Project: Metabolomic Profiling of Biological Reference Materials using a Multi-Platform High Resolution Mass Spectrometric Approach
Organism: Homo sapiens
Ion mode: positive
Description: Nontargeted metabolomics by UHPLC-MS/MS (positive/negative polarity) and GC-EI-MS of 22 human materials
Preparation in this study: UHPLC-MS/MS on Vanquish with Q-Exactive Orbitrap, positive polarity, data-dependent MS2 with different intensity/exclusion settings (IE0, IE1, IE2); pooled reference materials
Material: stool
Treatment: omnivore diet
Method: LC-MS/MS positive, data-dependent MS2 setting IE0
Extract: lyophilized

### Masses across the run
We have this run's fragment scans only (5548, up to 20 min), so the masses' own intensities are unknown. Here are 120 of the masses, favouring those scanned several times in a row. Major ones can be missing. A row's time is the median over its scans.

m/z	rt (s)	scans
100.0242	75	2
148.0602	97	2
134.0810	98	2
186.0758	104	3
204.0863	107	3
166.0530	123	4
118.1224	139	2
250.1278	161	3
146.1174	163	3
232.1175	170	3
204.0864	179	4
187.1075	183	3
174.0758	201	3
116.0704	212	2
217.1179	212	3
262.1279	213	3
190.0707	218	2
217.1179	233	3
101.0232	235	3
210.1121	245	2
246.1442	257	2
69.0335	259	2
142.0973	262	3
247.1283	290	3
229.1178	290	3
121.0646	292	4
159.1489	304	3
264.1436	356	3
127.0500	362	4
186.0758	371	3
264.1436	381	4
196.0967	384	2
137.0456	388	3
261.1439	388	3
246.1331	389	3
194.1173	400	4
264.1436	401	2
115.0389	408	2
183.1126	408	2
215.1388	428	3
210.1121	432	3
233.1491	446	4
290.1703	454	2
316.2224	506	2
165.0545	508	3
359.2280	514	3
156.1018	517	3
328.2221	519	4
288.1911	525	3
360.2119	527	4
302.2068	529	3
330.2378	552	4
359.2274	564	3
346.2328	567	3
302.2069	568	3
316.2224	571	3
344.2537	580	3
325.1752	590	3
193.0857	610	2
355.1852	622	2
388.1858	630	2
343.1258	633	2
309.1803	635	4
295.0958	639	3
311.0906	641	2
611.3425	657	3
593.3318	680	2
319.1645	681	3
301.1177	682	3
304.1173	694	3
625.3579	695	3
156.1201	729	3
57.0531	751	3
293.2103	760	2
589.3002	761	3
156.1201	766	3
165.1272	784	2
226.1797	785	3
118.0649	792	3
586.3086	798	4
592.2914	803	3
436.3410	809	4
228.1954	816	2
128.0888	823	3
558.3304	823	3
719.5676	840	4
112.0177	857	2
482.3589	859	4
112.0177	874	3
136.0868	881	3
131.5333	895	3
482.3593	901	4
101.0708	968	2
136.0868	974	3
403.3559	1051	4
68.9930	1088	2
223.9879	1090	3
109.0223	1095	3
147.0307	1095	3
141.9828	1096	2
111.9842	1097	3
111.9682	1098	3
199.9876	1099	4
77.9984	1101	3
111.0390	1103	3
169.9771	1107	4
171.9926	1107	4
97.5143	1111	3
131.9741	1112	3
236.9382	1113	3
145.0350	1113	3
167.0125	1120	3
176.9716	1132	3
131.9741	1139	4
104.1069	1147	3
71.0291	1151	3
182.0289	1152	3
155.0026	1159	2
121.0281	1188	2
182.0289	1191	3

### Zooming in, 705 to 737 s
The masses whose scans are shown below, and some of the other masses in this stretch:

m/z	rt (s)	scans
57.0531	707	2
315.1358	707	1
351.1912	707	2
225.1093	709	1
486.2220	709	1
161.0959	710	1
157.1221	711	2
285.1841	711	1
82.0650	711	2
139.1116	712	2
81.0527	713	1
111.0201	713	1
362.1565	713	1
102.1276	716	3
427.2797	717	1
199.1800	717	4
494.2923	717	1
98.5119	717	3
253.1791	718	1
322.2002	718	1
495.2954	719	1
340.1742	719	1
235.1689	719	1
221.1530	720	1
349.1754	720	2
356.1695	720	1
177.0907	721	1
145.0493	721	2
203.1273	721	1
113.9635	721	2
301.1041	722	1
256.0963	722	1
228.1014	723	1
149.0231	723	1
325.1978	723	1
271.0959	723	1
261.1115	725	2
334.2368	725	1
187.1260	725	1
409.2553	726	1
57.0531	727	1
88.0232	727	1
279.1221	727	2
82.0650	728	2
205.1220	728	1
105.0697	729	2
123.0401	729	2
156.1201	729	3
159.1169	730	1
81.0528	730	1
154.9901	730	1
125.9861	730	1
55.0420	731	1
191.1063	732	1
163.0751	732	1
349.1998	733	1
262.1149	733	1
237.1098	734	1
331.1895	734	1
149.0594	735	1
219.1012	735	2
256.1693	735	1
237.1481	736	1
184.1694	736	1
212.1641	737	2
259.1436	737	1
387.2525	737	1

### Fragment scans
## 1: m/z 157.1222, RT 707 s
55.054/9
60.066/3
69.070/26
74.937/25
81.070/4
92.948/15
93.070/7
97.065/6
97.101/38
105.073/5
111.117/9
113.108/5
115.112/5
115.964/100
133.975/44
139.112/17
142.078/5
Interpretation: Ion formula C9H17O2+; adduct and structure open. This scan alone may not settle the call. Much of the strong signal is not assigned to this ion.

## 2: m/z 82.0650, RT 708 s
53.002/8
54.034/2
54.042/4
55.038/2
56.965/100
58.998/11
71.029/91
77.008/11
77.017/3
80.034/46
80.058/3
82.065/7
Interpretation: Ion formula C5H8N+; adduct and structure open. This ion alone may not settle the call. Much of the strong signal is not assigned to this ion.

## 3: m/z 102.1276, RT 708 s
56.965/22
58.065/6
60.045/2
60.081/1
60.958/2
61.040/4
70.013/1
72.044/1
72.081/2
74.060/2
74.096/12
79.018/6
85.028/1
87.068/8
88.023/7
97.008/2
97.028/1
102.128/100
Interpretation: Tentative composition C6H16N+.

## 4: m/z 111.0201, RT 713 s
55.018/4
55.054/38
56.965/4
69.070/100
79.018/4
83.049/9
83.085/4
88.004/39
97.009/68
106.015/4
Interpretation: Tentative composition C4H8KO+. This ion alone may not settle the call. Much of the strong signal is not assigned to this ion.

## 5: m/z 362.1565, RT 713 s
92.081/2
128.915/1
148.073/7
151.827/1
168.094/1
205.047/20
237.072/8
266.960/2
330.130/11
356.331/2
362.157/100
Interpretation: C17H25NNaO6+; most likely C17H25NO6 as [M+Na]+. No structure assigned.
Peaks:
- 148.073: C7H11NNaO+
- 205.047: C9H10NaO4+
- 330.130: C16H21NNaO5+ (CH4O lost)
- 362.157: C17H25NNaO6+ precursor

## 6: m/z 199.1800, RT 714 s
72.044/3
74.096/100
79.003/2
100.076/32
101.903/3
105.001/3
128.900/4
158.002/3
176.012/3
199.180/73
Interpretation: C11H23N2O+; most likely C11H22N2O as [M+H]+. No structure assigned.
Ranked candidates for C11H22N2O [M+H]+:
- 3-cyclohexyl-1,1-diethylurea, CCN(CC)C(=O)NC1CCCCC1, p=0.20
- something else, p=0.80
Peaks:
- 74.096: C4H12N+
- 100.076: C5H10NO+ (C6H13N lost)
- 199.180: C11H23N2O+ precursor

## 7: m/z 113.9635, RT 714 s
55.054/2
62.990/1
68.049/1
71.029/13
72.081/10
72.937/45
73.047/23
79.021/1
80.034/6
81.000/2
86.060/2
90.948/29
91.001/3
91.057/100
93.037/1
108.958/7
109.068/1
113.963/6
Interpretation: Likely iron adduct ion: FeC2H4NO+. This scan alone may not settle the call.

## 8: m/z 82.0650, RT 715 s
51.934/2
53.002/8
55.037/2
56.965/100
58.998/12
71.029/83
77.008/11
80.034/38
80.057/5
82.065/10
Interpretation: Ion formula C5H8N+; adduct and structure open. This ion alone may not settle the call. Much of the strong signal is not assigned to this ion.

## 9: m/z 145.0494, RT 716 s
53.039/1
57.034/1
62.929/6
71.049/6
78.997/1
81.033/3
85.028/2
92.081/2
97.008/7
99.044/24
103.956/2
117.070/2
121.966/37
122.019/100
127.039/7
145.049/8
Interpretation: Ion formula C6H9O4+; adduct and structure open. May be an in-source fragment. Much of the strong signal is not assigned to this ion.

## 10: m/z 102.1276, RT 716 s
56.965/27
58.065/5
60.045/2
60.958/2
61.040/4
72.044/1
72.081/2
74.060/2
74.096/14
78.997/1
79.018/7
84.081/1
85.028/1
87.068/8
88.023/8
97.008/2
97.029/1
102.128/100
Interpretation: Tentative composition C6H16N+.

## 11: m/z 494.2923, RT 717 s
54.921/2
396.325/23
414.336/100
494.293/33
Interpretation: C27H44NO5S+; most likely C27H43NO5S as [M+H]+. No structure assigned.
Ranked candidates for C27H43NO5S [M+H]+:
- CC1CCC2C(C)C3CCC4C(CC5C4CC(=O)C4CC(OS(=O)(=O)O)CCC45C)C3CN2C1 (in silico), p=0.10
- CC1CCC2C(C)C3CCC4C(CC5C4CC(OS(=O)(=O)O)C4CC(=O)CCC45C)C3CN2C1 (in silico), p=0.03
- something else, p=0.87
Peaks:
- 396.325: C27H42NO+ (H2O4S lost)
- 414.336: C27H44NO2+ (SO3 lost)
- 494.293: C27H44NO5S+ precursor

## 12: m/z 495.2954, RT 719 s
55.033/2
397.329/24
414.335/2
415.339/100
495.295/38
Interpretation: Tentative composition C27H44NO5S+. The selected precursor is its M+1 isotope peak.

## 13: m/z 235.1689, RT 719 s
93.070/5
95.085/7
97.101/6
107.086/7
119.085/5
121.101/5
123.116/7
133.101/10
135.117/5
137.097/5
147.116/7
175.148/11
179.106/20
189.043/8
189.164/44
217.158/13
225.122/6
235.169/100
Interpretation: C15H23O2+; most likely C15H22O2 as [M+H]+. No structure assigned.
Ranked candidates for C15H22O2 [M+H]+:
- Valerenic acid, CC(=CC1CCC(C)C2CCC(C)=C12)C(=O)O, p=0.48
- CC1=C2CCC(C(=O)O)C23CCC(C3)C1(C)C, p=0.03
- something else, p=0.49
Peaks:
- 93.070: C7H9+
- 95.085: C7H11+
- 97.101: C7H13+
- 107.086: C8H11+
- 119.085: C9H11+
- 121.101: C9H13+
- 123.116: C9H15+
- 133.101: C10H13+
- 135.117: C10H15+
- 147.116: C11H15+ (C4H8O2 lost)
- 175.148: C13H19+ (C2H4O2 lost)
- 179.106: C11H15O2+ (C4H8 lost)
- 189.164: C14H21+ (CH2O2 lost)
- 217.158: C15H21O+ (H2O lost)
- 235.169: C15H23O2+ precursor

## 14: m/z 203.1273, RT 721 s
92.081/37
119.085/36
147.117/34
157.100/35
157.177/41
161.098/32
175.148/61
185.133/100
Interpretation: Tentative composition C10H19O4+. This scan alone may not settle the call.

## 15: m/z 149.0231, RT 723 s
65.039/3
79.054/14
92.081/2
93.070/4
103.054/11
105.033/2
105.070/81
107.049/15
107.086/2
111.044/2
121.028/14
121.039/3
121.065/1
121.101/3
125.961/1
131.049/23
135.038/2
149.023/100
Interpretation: Ion formula C8H5O3+; adduct and structure open. This scan alone may not settle the call.

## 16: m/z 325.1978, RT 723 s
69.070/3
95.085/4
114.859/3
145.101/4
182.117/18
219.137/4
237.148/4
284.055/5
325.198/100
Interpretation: Small ions: 145.101 C11H13+, 95.085 C7H11+, 69.070 C5H9+.

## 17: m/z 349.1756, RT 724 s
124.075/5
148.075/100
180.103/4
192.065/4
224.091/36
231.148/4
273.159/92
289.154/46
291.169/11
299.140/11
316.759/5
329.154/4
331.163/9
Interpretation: C18H25N2O5+; most likely C18H24N2O5 as [M+H]+. No structure assigned. This scan alone may not settle the call.
Peaks:
- 124.075: C7H10NO+
- 148.075: C9H10NO+
- 224.091: C11H14NO4+
- 231.148: C14H19N2O+
- 273.159: C16H21N2O2+ (C2H4O3 lost)
- 289.154: C16H21N2O3+ (C2H4O2 lost)
- 291.169: C16H23N2O3+ (C2H2O2 lost)
- 299.140: C17H19N2O3+

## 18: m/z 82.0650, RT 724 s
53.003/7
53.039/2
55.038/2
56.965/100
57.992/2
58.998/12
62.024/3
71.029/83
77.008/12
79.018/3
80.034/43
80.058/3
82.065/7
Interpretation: Ion formula C5H8N+; adduct and structure open. This ion alone may not settle the call. Much of the strong signal is not assigned to this ion.

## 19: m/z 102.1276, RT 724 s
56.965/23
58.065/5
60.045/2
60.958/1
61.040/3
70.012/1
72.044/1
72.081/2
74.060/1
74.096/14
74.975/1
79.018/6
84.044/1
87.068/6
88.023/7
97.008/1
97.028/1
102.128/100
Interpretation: Tentative composition C6H16N+.

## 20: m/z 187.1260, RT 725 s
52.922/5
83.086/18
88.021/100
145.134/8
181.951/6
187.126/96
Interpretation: C9H19N2S+; most likely C9H18N2S as [M+H]+. No structure assigned.
Ranked candidates for C9H18N2S [M+H]+:
- 3-butyl-2,3,6,7-tetrahydro-1,4-thiazepin-5-amine, CCCCC1CSCCC(N)=N1, p=0.06
- 3-(2-methylpropyl)-2,3,6,7-tetrahydro-1,4-thiazepin-5-amine, CC(C)CC1CSCCC(N)=N1, p=0.05
- CSCC(N)=NC1CCCCC1 (in silico), p=0.04
- something else, p=0.85
Peaks:
- 83.086: C6H11+
- 88.021: C3H6NS+ (C6H13N lost)
- 187.126: C9H19N2S+ precursor

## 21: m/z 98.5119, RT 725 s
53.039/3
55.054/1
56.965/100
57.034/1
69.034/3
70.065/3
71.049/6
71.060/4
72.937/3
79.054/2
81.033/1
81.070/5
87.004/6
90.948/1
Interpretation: Unknown.

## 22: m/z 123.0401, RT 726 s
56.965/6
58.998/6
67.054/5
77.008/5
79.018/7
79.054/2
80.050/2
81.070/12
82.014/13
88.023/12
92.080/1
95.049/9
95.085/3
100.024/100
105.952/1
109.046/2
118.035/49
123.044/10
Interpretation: Likely magnesium adduct ion: MgC4H7N2O+.

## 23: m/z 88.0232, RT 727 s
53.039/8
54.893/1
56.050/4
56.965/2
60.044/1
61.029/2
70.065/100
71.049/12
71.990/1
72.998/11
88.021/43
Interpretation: Unassigned.

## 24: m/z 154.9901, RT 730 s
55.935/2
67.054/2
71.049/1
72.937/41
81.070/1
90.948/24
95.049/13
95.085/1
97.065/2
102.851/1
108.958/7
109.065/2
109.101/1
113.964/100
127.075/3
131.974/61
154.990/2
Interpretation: Likely inorganic or metal-containing ion.

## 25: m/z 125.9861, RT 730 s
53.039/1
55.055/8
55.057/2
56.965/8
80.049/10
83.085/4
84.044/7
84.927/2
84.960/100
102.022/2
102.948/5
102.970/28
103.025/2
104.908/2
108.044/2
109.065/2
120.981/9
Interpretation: Likely calcium adduct ion: CaC3H4NO2+.

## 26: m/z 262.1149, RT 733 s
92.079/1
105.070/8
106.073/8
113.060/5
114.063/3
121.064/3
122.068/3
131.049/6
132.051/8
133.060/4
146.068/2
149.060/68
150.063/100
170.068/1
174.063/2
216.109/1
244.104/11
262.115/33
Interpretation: Tentative composition C15H17O4+. The selected precursor is its M+1 isotope peak.

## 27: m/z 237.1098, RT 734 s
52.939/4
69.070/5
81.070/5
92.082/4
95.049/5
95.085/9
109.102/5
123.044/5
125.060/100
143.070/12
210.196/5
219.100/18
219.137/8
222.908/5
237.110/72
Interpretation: C11H18NaO4+; most likely C11H18O4 as [M+Na]+. No structure assigned. This scan alone may not settle the call.
Peaks:
- 69.070: C5H9+
- 81.070: C6H9+
- 95.049: C6H7O+
- 95.085: C7H11+
- 109.102: C8H13+
- 123.044: C7H7O2+
- 125.060: C7H9O2+
- 143.070: C7H11O3+ (C4H7NaO lost)
- 237.110: C11H18NaO4+ precursor

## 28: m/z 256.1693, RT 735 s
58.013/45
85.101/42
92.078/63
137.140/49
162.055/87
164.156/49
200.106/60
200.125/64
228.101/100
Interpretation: Tentative composition C17H22NO+. This scan alone may not settle the call.

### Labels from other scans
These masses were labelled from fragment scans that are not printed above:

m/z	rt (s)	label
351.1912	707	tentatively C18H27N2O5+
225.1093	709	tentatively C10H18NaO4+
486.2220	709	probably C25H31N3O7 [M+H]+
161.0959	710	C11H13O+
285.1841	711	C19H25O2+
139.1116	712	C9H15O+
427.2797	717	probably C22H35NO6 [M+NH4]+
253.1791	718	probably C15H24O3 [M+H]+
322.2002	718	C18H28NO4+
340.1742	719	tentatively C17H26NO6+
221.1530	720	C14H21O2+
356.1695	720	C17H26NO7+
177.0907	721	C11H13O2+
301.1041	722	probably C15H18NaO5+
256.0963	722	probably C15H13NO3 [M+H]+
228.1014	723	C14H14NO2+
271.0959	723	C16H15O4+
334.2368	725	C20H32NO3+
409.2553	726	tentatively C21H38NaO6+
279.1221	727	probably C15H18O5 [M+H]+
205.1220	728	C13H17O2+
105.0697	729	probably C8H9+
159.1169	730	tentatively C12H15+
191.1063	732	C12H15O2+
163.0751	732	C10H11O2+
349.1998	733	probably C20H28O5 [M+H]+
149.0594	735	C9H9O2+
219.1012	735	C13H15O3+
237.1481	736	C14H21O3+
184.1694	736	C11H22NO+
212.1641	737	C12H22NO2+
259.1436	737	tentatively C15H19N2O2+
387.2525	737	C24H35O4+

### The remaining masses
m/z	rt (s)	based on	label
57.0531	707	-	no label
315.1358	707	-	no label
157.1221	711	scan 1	probably C9H17O2+ (the spectrum may be mixed)
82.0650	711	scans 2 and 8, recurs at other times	probably C5H8N+ (the spectrum may be mixed) (perhaps background, or a peak's tail)
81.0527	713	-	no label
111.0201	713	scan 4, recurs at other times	tentatively C4H8KO+ (the spectrum may be mixed) (perhaps background, or a peak's tail)
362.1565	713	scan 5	probably C17H25NO6 [M+Na]+
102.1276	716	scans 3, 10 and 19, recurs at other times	tentatively C6H16N+ (perhaps background, or a peak's tail)
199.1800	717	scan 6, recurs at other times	probably C11H22N2O [M+H]+ (perhaps background, or a peak's tail)
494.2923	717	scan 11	probably C27H43NO5S [M+H]+
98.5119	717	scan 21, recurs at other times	no label (perhaps background, or a peak's tail)
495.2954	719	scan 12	perhaps an isotope peak of C27H44NO5S+
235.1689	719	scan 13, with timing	probably [M+H-H2O]+ of the molecule that gives 253.1791 (C15H24O3)
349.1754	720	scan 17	probably C18H24N2O5 [M+H]+
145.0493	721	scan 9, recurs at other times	probably C6H9O4+ (the spectrum may be mixed) (perhaps background, or a peak's tail)
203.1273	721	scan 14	tentatively C10H19O4+
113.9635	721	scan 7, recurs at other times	probably an iron adduct ion (perhaps background, or a peak's tail)
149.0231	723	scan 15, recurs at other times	probably C8H5O3+ (perhaps background, or a peak's tail)
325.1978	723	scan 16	no label
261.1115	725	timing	probably [M+H-H2O]+ of the molecule that gives 279.1221 (C15H18O5)
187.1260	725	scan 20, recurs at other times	probably C9H18N2S [M+H]+ (perhaps background, or a peak's tail)
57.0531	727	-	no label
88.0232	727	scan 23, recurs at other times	no label (perhaps background, or a peak's tail)
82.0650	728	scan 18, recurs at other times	probably C5H8N+ (the spectrum may be mixed) (perhaps background, or a peak's tail)
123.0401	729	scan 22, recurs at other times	probably a magnesium adduct ion (perhaps background, or a peak's tail)
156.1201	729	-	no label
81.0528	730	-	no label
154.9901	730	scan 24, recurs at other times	probably an inorganic or metal-containing ion (perhaps background, or a peak's tail)
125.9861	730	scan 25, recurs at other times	probably a calcium adduct ion (perhaps background, or a peak's tail)
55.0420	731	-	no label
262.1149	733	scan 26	perhaps an isotope peak of C15H17O4+
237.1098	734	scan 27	probably C11H18O4 [M+Na]+
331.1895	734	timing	probably [M+H-H2O]+ of the molecule that gives 349.1998 (C20H28O5)
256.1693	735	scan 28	tentatively C17H22NO+

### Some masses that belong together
- At 718 s, 2 masses probably come from one molecule, C15H24O3: 253.1791 [M+H]+ and 235.1689 [M+H-H2O]+.
- At 727 s, 2 masses probably come from one molecule, C15H18O5: 279.1221 [M+H]+ and 261.1115 [M+H-H2O]+.
- At 733 s, 2 masses probably come from one molecule, C20H28O5: 349.1998 [M+H]+ and 331.1895 [M+H-H2O]+.